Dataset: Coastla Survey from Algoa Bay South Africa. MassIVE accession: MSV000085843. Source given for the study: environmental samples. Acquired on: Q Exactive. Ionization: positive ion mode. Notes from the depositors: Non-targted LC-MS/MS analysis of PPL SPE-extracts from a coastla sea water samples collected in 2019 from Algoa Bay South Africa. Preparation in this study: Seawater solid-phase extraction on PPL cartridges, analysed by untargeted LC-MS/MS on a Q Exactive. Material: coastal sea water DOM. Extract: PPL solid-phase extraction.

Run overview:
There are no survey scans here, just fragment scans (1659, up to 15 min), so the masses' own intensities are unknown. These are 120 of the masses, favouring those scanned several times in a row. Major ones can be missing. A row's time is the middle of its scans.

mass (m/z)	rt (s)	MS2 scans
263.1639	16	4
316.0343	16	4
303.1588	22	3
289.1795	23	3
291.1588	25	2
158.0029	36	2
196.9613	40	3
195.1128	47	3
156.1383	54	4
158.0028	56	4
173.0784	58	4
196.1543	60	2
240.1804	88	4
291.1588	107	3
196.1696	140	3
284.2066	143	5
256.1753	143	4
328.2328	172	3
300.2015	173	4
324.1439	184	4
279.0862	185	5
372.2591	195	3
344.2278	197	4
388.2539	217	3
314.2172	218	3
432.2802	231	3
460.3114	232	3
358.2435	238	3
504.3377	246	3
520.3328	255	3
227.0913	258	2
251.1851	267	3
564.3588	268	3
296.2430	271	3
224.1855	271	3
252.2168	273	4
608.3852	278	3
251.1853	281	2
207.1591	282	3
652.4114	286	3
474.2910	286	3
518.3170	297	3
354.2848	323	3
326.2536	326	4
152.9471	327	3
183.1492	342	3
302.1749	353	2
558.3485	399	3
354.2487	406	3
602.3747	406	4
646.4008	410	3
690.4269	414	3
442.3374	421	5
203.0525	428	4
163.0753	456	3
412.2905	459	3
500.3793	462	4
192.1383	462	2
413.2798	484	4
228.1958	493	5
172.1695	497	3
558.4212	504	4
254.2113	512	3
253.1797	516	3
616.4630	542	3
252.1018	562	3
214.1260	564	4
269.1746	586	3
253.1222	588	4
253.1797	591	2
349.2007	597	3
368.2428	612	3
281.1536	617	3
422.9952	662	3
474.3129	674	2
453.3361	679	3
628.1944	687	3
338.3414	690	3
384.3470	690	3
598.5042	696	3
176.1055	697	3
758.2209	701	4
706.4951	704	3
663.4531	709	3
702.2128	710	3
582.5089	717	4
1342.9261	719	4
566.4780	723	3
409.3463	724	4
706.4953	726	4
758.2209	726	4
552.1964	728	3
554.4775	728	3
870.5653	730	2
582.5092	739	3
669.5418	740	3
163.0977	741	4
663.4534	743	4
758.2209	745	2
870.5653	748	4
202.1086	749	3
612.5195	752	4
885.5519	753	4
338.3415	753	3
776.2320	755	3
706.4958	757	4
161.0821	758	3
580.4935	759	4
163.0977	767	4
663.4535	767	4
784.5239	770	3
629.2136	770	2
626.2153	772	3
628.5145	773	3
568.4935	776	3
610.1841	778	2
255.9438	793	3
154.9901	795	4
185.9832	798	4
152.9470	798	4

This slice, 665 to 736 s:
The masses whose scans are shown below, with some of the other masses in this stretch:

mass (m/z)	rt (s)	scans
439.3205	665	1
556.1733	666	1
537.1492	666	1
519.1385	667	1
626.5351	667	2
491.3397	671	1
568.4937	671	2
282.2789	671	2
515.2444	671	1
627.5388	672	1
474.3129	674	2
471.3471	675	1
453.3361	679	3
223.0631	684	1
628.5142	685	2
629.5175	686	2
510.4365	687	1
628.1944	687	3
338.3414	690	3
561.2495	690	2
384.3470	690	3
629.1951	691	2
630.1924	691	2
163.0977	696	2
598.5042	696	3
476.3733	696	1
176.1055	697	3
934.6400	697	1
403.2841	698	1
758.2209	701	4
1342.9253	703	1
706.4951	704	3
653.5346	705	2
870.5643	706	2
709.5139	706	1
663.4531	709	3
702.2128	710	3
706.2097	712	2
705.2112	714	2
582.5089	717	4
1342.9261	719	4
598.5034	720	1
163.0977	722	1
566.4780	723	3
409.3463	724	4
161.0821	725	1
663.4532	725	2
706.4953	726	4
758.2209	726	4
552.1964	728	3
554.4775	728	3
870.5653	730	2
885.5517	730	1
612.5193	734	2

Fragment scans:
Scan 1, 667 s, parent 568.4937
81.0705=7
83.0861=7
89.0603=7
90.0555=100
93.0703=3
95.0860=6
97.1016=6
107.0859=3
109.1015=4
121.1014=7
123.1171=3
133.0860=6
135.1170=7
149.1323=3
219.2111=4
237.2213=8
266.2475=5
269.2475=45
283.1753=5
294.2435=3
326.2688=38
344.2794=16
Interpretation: Ion formula C34H66NO5+; adduct and structure open. (p = 1.00).
Peak formulas, by exact mass:
- 81.0705 = C6H9+
- 83.0861 = C6H11+
- 90.0555 = C3H8NO2+
- 95.0860 = C7H11+
- 97.1016 = C7H13+
- 109.1015 = C8H13+
- 121.1014 = C9H13+
- 135.1170 = C10H15+
- 219.2111 = C16H27+
- 237.2213 = C16H29O+
- 269.2475 = C17H33O2+
- 326.2688 = C19H36NO3+
- 344.2794 = C19H38NO4+

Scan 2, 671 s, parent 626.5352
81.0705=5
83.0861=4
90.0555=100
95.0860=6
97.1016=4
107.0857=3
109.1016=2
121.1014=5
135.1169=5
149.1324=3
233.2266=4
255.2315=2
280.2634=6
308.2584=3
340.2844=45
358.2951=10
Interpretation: Best ion formula, uncertain: C37H72NO6+. (p = 0.89). Class: Carboxylic acids and derivatives.
Peak formulas, by exact mass:
- 81.0705 = C6H9+
- 90.0555 = C3H8NO2+
- 95.0860 = C7H11+
- 97.1016 = C7H13+
- 121.1014 = C9H13+
- 135.1169 = C10H15+
- 280.2634 = C18H34NO+
- 340.2844 = C20H38NO3+
- 358.2951 = C20H40NO4+

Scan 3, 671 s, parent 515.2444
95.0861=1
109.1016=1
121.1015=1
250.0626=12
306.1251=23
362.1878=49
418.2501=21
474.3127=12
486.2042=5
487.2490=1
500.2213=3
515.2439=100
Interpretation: Best ion formula, uncertain: C33H31N4O2+. This ion alone may not settle the call. (p = 0.55).
Peak formulas, by exact mass:
- 250.0626 = C14H8N3O2+
- 306.1251 = C18H16N3O2+
- 362.1878 = C22H24N3O2+
- 515.2439 = C33H31N4O2+ (precursor)

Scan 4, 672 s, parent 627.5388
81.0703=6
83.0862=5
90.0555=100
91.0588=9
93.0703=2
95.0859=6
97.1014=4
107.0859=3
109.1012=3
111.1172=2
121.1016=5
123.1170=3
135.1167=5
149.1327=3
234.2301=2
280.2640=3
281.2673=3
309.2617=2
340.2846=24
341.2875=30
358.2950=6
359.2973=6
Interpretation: Ion C37H72NO6+, likely [M+H]+ of C37H71NO6; structure open. (p = 0.82) Class: Carboxylic acids and derivatives. The selected precursor is its M+1 isotope peak.

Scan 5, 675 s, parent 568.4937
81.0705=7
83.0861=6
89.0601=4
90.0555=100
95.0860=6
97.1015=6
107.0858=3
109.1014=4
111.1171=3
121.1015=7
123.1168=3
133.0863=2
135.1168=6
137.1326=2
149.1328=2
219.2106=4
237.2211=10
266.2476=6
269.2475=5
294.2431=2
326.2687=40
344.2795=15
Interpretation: Ion formula C34H66NO5+; adduct and structure open. (p = 1.00).
Peak formulas, by exact mass:
- 81.0705 = C6H9+
- 83.0861 = C6H11+
- 90.0555 = C3H8NO2+
- 95.0860 = C7H11+
- 97.1015 = C7H13+
- 121.1015 = C9H13+
- 135.1168 = C10H15+
- 219.2106 = C16H27+
- 237.2211 = C16H29O+
- 266.2476 = C17H32NO+
- 269.2475 = C17H33O2+
- 326.2687 = C19H36NO3+
- 344.2795 = C19H38NO4+

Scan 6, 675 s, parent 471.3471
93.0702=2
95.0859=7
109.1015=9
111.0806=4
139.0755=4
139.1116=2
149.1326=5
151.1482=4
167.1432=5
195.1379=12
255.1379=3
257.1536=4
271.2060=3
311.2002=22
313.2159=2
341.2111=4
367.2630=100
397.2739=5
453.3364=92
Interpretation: Ion formula C30H47O4+; adduct and structure open. (p = 1.00).
Peak formulas, by exact mass:
- 95.0859 = C7H11+
- 109.1015 = C8H13+
- 139.0755 = C8H11O2+
- 149.1326 = C11H17+
- 151.1482 = C11H19+
- 167.1432 = C11H19O+
- 195.1379 = C12H19O2+
- 257.1536 = C17H21O2+
- 341.2111 = C22H29O3+
- 367.2630 = C25H35O2+
- 397.2739 = C26H37O3+ (loss of C4H10O)
- 453.3364 = C30H45O3+ (loss of H2O)

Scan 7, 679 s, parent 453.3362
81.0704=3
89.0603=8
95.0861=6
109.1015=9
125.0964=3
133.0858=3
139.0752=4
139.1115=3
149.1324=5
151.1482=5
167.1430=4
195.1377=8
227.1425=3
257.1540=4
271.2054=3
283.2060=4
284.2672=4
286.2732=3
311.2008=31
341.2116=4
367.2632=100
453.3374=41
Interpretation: Ion formula C30H45O3+; adduct and structure open. (p = 0.97).
Peak formulas, by exact mass:
- 95.0861 = C7H11+
- 109.1015 = C8H13+
- 139.0752 = C8H11O2+
- 149.1324 = C11H17+
- 151.1482 = C11H19+
- 195.1377 = C12H19O2+
- 257.1540 = C17H21O2+
- 311.2008 = C21H27O2+
- 341.2116 = C22H29O3+
- 367.2632 = C25H35O2+ (loss of C5H10O)
- 453.3374 = C30H45O3+ (precursor)

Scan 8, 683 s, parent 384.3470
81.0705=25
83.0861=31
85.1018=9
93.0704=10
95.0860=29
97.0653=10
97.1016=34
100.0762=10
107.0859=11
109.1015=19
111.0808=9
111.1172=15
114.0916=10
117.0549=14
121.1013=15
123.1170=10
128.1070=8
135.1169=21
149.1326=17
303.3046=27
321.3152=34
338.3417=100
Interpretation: Ion C23H46NO3+, likely [M+H]+ of C23H45NO3; structure open. (p = 0.98).
Peak formulas, by exact mass:
- 81.0705 = C6H9+
- 83.0861 = C6H11+
- 85.1018 = C6H13+
- 93.0704 = C7H9+
- 95.0860 = C7H11+
- 97.0653 = C6H9O+
- 97.1016 = C7H13+
- 100.0762 = C5H10NO+
- 107.0859 = C8H11+
- 109.1015 = C8H13+
- 111.0808 = C7H11O+
- 111.1172 = C8H15+
- 114.0916 = C6H12NO+
- 117.0549 = C5H9O3+
- 121.1013 = C9H13+
- 123.1170 = C9H15+
- 128.1070 = C7H14NO+
- 135.1169 = C10H15+
- 149.1326 = C11H17+
- 303.3046 = C22H39+
- 321.3152 = C22H41O+ (loss of CH5NO2)
- 338.3417 = C22H44NO+ (loss of CH2O2)
Ranked candidates for C23H45NO3 [M+H]+:
- 23-amino-23-oxotricosanoic acid, NC(=O)CCCCCCCCCCCCCCCCCCCCCC(=O)O (0.14)
- none of these (0.86)

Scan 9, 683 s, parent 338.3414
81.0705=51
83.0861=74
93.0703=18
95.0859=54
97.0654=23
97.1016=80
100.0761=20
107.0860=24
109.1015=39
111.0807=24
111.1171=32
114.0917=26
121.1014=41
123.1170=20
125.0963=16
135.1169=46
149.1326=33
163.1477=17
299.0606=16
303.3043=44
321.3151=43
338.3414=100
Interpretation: Ion formula C22H44NO+; adduct and structure open. (p = 1.00). Class: Fatty Acyls.
Peak formulas, by exact mass:
- 81.0705 = C6H9+
- 83.0861 = C6H11+
- 93.0703 = C7H9+
- 95.0859 = C7H11+
- 97.0654 = C6H9O+
- 97.1016 = C7H13+
- 100.0761 = C5H10NO+
- 107.0860 = C8H11+
- 109.1015 = C8H13+
- 111.0807 = C7H11O+
- 111.1171 = C8H15+
- 114.0917 = C6H12NO+
- 121.1014 = C9H13+
- 123.1170 = C9H15+
- 125.0963 = C8H13O+
- 135.1169 = C10H15+
- 149.1326 = C11H17+
- 163.1477 = C12H19+
- 321.3151 = C22H41O+ (loss of NH3)
- 338.3414 = C22H44NO+ (precursor)

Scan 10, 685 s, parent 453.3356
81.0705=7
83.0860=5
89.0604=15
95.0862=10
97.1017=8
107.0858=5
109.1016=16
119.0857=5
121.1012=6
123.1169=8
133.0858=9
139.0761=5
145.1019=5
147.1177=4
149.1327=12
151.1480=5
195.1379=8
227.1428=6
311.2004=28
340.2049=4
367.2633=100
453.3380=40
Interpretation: Ion formula C30H45O3+; adduct and structure open. (p = 0.99).
Peak formulas, by exact mass:
- 81.0705 = C6H9+
- 83.0860 = C6H11+
- 95.0862 = C7H11+
- 97.1017 = C7H13+
- 107.0858 = C8H11+
- 109.1016 = C8H13+
- 119.0857 = C9H11+
- 121.1012 = C9H13+
- 123.1169 = C9H15+
- 139.0761 = C8H11O2+
- 145.1019 = C11H13+
- 147.1177 = C11H15+
- 149.1327 = C11H17+
- 151.1480 = C11H19+
- 195.1379 = C12H19O2+
- 227.1428 = C16H19O+
- 311.2004 = C21H27O2+
- 367.2633 = C25H35O2+ (loss of C5H10O)
- 453.3380 = C30H45O3+ (precursor)

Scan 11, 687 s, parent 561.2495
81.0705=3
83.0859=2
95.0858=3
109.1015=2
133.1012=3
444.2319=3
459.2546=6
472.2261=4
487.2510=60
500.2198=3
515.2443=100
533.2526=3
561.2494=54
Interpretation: Best ion formula, uncertain: C34H33N4O4+. (p = 0.66).
Peak formulas, by exact mass:
- 459.2546 = C31H31N4+
- 487.2510 = C32H31N4O+ (loss of C2H2O3)
- 515.2443 = C33H31N4O2+ (loss of CH2O2)
- 561.2494 = C34H33N4O4+ (precursor)

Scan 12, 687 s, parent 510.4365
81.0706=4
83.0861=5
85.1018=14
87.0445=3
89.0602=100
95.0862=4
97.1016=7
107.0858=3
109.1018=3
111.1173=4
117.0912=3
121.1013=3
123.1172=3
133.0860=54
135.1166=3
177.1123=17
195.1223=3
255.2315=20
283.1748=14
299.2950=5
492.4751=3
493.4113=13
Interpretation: Ion C27H60NO7+, likely [M+NH4]+ of C27H56O7; structure open. (p = 0.96). Class: Organooxygen compounds.
Peak formulas, by exact mass:
- 81.0706 = C6H9+
- 83.0861 = C6H11+
- 85.1018 = C6H13+
- 95.0862 = C7H11+
- 97.1016 = C7H13+
- 111.1173 = C8H15+
- 283.1748 = C12H27O7+
- 493.4113 = C27H57O7+ (loss of NH3)
Ranked candidates for C27H56O7 [M+NH4]+:
- CCCCCCCCCCCCCCCOCCOCCOCCOCCOCCOCCO (0.50)
- none of these (0.50)

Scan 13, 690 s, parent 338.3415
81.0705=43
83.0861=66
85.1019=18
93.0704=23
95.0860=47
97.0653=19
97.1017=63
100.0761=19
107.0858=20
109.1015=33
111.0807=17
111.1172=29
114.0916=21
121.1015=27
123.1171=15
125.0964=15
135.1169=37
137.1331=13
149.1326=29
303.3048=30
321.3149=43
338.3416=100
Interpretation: Ion formula C22H44NO+; adduct and structure open. (p = 1.00). Class: Fatty Acyls.
Peak formulas, by exact mass:
- 81.0705 = C6H9+
- 83.0861 = C6H11+
- 85.1019 = C6H13+
- 93.0704 = C7H9+
- 95.0860 = C7H11+
- 97.0653 = C6H9O+
- 97.1017 = C7H13+
- 100.0761 = C5H10NO+
- 107.0858 = C8H11+
- 109.1015 = C8H13+
- 111.0807 = C7H11O+
- 111.1172 = C8H15+
- 114.0916 = C6H12NO+
- 121.1015 = C9H13+
- 123.1171 = C9H15+
- 125.0964 = C8H13O+
- 135.1169 = C10H15+
- 137.1331 = C10H17+
- 149.1326 = C11H17+
- 303.3048 = C22H39+ (loss of H2O + NH3)
- 321.3149 = C22H41O+ (loss of NH3)
- 338.3416 = C22H44NO+ (precursor)

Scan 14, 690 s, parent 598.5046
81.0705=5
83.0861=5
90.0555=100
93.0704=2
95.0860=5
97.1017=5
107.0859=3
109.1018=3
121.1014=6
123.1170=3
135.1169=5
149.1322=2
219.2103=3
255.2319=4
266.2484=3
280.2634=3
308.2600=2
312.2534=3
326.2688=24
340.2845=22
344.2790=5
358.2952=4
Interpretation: Ion C35H68NO6+, likely [M+H]+ of C35H67NO6; structure open. (p = 0.84).
Peak formulas, by exact mass:
- 81.0705 = C6H9+
- 83.0861 = C6H11+
- 90.0555 = C3H8NO2+
- 95.0860 = C7H11+
- 97.1017 = C7H13+
- 121.1014 = C9H13+
- 135.1169 = C10H15+
- 255.2319 = C16H31O2+
- 326.2688 = C19H36NO3+
- 340.2845 = C20H38NO3+
- 358.2952 = C20H40NO4+

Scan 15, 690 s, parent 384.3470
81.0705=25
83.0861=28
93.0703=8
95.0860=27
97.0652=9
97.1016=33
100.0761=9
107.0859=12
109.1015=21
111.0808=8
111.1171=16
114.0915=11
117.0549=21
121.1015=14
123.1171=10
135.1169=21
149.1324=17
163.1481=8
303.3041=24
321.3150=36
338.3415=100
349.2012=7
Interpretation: Ion C23H46NO3+, likely [M+H]+ of C23H45NO3; structure open. (p = 0.98).
Peak formulas, by exact mass:
- 81.0705 = C6H9+
- 83.0861 = C6H11+
- 93.0703 = C7H9+
- 95.0860 = C7H11+
- 97.0652 = C6H9O+
- 97.1016 = C7H13+
- 100.0761 = C5H10NO+
- 107.0859 = C8H11+
- 109.1015 = C8H13+
- 111.0808 = C7H11O+
- 111.1171 = C8H15+
- 114.0915 = C6H12NO+
- 117.0549 = C5H9O3+
- 121.1015 = C9H13+
- 123.1171 = C9H15+
- 135.1169 = C10H15+
- 149.1324 = C11H17+
- 163.1481 = C12H19+
- 321.3150 = C22H41O+ (loss of CH5NO2)
- 338.3415 = C22H44NO+ (loss of CH2O2)
Ranked candidates for C23H45NO3 [M+H]+:
- 23-amino-23-oxotricosanoic acid, NC(=O)CCCCCCCCCCCCCCCCCCCCCC(=O)O (0.14)
- none of these (0.86)

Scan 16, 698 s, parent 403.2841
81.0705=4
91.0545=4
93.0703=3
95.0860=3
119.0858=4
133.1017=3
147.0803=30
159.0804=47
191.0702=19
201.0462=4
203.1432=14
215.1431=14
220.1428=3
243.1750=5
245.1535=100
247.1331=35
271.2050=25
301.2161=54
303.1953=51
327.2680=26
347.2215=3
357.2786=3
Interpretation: Best ion formula, uncertain: C25H39O4+. (p = 0.83).
Peak formulas, by exact mass:
- 81.0705 = C6H9+
- 147.0803 = C10H11O+
- 159.0804 = C11H11O+
- 191.0702 = C11H11O3+
- 203.1432 = C14H19O+
- 215.1431 = C15H19O+
- 243.1750 = C17H23O+
- 245.1535 = C16H21O2+
- 247.1331 = C15H19O3+
- 301.2161 = C20H29O2+
- 303.1953 = C19H27O3+
- 327.2680 = C23H35O+ (loss of C2H4O3)

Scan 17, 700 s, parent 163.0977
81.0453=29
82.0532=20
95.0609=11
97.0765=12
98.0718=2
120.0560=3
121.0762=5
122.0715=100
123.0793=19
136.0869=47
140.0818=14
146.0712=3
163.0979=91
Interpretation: Ion formula C8H11N4+; adduct and structure open. (p = 1.00).
Peak formulas, by exact mass:
- 81.0453 = C4H5N2+ (loss of C4H6N2)
- 95.0609 = C5H7N2+ (loss of C3H4N2)
- 97.0765 = C5H9N2+ (loss of C3H2N2)
- 121.0762 = C7H9N2+ (loss of CH2N2)
- 122.0715 = C6H8N3+ (loss of C2H3N)
- 123.0793 = C6H9N3+•
- 136.0869 = C7H10N3+ (loss of HCN)
- 163.0979 = C8H11N4+ (precursor)

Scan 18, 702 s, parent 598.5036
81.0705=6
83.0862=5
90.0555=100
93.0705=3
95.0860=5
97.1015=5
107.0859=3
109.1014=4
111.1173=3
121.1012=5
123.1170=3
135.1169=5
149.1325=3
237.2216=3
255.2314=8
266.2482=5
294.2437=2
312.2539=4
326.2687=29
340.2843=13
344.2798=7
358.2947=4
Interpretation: Ion formula C35H68NO6+; adduct and structure open. (p = 0.92). Class: Carboxylic acids and derivatives.
Peak formulas, by exact mass:
- 81.0705 = C6H9+
- 83.0862 = C6H11+
- 90.0555 = C3H8NO2+
- 95.0860 = C7H11+
- 97.1015 = C7H13+
- 121.1012 = C9H13+
- 135.1169 = C10H15+
- 266.2482 = C17H32NO+
- 326.2687 = C19H36NO3+
- 340.2843 = C20H38NO3+
- 344.2798 = C19H38NO4+

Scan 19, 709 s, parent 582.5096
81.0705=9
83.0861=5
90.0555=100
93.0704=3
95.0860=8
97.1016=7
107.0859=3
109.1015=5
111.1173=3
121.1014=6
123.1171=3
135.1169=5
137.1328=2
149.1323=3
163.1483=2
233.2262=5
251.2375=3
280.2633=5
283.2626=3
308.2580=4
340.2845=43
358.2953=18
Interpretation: Ion C35H68NO5+, likely [M+H]+ of C35H67NO5; structure open. (p = 0.99). Class: Carboxylic acids and derivatives.
Peak formulas, by exact mass:
- 81.0705 = C6H9+
- 83.0861 = C6H11+
- 90.0555 = C3H8NO2+
- 95.0860 = C7H11+
- 97.1016 = C7H13+
- 109.1015 = C8H13+
- 121.1014 = C9H13+
- 135.1169 = C10H15+
- 233.2262 = C17H29+
- 280.2633 = C18H34NO+
- 340.2845 = C20H38NO3+
- 358.2953 = C20H40NO4+
Ranked candidates for C35H67NO5 [M+H]+:
- COC(=O)CNC(=O)CC(CCCCCCCCCCCC(C)C)OC(=O)CCCCCCCCCCCC(C)C (in silico) (0.20)
- none of these (0.80)

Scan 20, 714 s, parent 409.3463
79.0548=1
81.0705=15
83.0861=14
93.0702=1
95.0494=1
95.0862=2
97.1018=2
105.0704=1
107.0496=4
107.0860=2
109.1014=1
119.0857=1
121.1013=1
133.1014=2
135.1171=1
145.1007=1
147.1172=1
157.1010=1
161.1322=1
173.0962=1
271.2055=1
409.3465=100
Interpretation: Ion formula C29H45O+; adduct and structure open. (p = 1.00). Class: Steroids and steroid derivatives.
Peak formulas, by exact mass:
- 79.0548 = C6H7+
- 81.0705 = C6H9+
- 83.0861 = C6H11+
- 93.0702 = C7H9+
- 95.0494 = C6H7O+
- 95.0862 = C7H11+
- 97.1018 = C7H13+
- 105.0704 = C8H9+
- 107.0496 = C7H7O+
- 107.0860 = C8H11+
- 109.1014 = C8H13+
- 119.0857 = C9H11+
- 121.1013 = C9H13+
- 133.1014 = C10H13+
- 135.1171 = C10H15+
- 145.1007 = C11H13+
- 147.1172 = C11H15+
- 157.1010 = C12H13+
- 161.1322 = C12H17+
- 173.0962 = C12H13O+
- 271.2055 = C19H27O+
- 409.3465 = C29H45O+ (precursor)

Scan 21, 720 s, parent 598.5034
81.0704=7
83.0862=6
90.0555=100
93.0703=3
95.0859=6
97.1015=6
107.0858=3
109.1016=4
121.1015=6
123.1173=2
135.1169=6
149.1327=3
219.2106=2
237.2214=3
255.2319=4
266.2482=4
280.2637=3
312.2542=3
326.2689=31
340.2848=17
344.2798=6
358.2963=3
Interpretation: Ion formula C35H68NO6+; adduct and structure open. (p = 0.92). Class: Carboxylic acids and derivatives.
Peak formulas, by exact mass:
- 81.0704 = C6H9+
- 83.0862 = C6H11+
- 90.0555 = C3H8NO2+
- 95.0859 = C7H11+
- 97.1015 = C7H13+
- 121.1015 = C9H13+
- 135.1169 = C10H15+
- 255.2319 = C16H31O2+
- 326.2689 = C19H36NO3+
- 340.2848 = C20H38NO3+
- 344.2798 = C19H38NO4+

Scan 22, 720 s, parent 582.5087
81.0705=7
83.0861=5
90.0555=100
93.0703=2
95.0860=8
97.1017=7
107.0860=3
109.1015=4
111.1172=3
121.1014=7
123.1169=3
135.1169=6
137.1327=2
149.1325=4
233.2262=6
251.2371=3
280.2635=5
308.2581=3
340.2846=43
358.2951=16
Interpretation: Ion formula C35H68NO5+; adduct and structure open. (p = 1.00). Class: Carboxylic acids and derivatives.
Peak formulas, by exact mass:
- 81.0705 = C6H9+
- 83.0861 = C6H11+
- 90.0555 = C3H8NO2+
- 95.0860 = C7H11+
- 97.1017 = C7H13+
- 121.1014 = C9H13+
- 135.1169 = C10H15+
- 233.2262 = C17H29+
- 280.2635 = C18H34NO+
- 340.2846 = C20H38NO3+
- 358.2951 = C20H40NO4+

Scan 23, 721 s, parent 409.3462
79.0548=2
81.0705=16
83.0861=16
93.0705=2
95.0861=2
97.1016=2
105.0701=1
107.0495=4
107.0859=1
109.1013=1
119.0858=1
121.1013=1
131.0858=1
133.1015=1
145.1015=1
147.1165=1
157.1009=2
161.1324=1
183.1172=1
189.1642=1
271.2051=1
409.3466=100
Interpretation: Tentatively CCC(C=CC(C)C1CCC2C3C(=O)C=C4C=CCCC4(C)C3CCC12C)C(C)C or a related isomer (C29H44O, [M+H]+). (p = 0.52).
Peak formulas, by exact mass:
- 79.0548 = C6H7+
- 81.0705 = C6H9+
- 83.0861 = C6H11+
- 93.0705 = C7H9+
- 95.0861 = C7H11+
- 97.1016 = C7H13+
- 105.0701 = C8H9+
- 107.0495 = C7H7O+
- 107.0859 = C8H11+
- 109.1013 = C8H13+
- 119.0858 = C9H11+
- 121.1013 = C9H13+
- 131.0858 = C10H11+
- 133.1015 = C10H13+
- 145.1015 = C11H13+
- 147.1165 = C11H15+
- 157.1009 = C12H13+
- 161.1324 = C12H17+
- 183.1172 = C14H15+
- 189.1642 = C14H21+
- 409.3466 = C29H45O+ (precursor)
Ranked candidates for C29H44O [M+H]+:
- CCC(C=CC(C)C1CCC2C3C(=O)C=C4C=CCCC4(C)C3CCC12C)C(C)C (0.43)
- CCC(C=CC(C)C1CCC2C3CC(=O)C4=CC=CCC4(C)C3CCC12C)C(C)C (0.16)
- none of these (0.41)

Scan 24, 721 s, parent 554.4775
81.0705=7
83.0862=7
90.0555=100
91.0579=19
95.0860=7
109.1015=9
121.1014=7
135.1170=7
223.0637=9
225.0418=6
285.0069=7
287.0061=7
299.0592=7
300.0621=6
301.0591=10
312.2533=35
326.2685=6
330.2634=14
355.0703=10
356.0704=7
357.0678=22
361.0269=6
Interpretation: Ion C33H64NO5+, likely [M+H]+ of C33H63NO5; structure open. (p = 0.94). Class: Carboxylic acids and derivatives.
Peak formulas, by exact mass:
- 81.0705 = C6H9+
- 83.0862 = C6H11+
- 90.0555 = C3H8NO2+
- 95.0860 = C7H11+
- 109.1015 = C8H13+
- 121.1014 = C9H13+
- 135.1170 = C10H15+
- 312.2533 = C18H34NO3+
Ranked candidates for C33H63NO5 [M+H]+:
- COC(=O)CNC(=O)CC(CCCCCCCCCC(C)C)OC(=O)CCCCCCCCCCCC(C)C (in silico) (0.21)
- none of these (0.79)

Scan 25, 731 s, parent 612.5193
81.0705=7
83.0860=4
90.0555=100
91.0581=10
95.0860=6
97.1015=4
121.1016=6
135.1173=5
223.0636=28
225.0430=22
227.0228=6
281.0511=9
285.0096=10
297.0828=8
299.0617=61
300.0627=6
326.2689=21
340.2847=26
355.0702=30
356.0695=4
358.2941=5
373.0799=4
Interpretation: Best ion formula, uncertain: C36H70NO6+. (p = 0.82).
Peak formulas, by exact mass:
- 81.0705 = C6H9+
- 83.0860 = C6H11+
- 90.0555 = C3H8NO2+
- 95.0860 = C7H11+
- 97.1015 = C7H13+
- 121.1016 = C9H13+
- 135.1173 = C10H15+
- 326.2689 = C19H36NO3+
- 340.2847 = C20H38NO3+

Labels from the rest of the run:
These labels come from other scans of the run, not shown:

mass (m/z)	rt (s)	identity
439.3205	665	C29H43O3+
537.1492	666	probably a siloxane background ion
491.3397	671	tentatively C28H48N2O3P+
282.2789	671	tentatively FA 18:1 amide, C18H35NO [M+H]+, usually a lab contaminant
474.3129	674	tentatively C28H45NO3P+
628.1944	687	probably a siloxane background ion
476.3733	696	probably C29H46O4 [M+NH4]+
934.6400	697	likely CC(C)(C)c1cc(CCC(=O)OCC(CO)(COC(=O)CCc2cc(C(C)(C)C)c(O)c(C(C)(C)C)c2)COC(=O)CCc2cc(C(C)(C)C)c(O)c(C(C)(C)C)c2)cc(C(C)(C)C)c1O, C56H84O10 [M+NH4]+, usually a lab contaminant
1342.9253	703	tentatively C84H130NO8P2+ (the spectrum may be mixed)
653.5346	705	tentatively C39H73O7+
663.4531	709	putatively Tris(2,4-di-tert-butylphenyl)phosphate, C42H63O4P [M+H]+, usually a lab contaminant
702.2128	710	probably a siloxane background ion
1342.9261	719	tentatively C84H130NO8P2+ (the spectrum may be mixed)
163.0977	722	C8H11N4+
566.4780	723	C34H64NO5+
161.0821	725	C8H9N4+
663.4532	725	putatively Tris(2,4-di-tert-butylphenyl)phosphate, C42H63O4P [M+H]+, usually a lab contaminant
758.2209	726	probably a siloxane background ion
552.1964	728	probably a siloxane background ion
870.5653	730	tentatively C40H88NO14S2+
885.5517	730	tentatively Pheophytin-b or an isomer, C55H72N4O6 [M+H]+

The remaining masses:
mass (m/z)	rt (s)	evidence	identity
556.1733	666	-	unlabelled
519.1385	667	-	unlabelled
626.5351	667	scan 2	tentatively C37H72NO6+
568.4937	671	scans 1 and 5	C34H66NO5+
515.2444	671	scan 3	tentatively C33H31N4O2+
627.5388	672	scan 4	perhaps an isotope peak of C37H72NO6+
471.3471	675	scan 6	C30H47O4+
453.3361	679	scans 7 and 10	C30H45O3+
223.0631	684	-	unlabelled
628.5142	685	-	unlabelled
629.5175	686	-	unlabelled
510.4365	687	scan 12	probably C27H56O7 [M+NH4]+
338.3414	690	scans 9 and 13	C22H44NO+
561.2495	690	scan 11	tentatively C34H33N4O4+
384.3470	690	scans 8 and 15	probably C23H45NO3 [M+H]+
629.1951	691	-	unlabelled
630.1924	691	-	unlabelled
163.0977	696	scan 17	C8H11N4+
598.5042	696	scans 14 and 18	probably C35H67NO6 [M+H]+
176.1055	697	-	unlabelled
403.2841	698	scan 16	tentatively C25H39O4+
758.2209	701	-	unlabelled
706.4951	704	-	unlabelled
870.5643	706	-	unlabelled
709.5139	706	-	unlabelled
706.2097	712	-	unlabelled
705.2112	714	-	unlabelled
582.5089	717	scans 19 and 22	probably C35H67NO5 [M+H]+
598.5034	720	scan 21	C35H68NO6+
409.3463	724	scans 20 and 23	tentatively CCC(C=CC(C)C1CCC2C3C(=O)C=C4C=CCCC4(C)C3CCC12C)C(C)C or an isomer, C29H44O [M+H]+
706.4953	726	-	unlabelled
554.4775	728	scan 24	probably C33H63NO5 [M+H]+
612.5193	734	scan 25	tentatively C36H70NO6+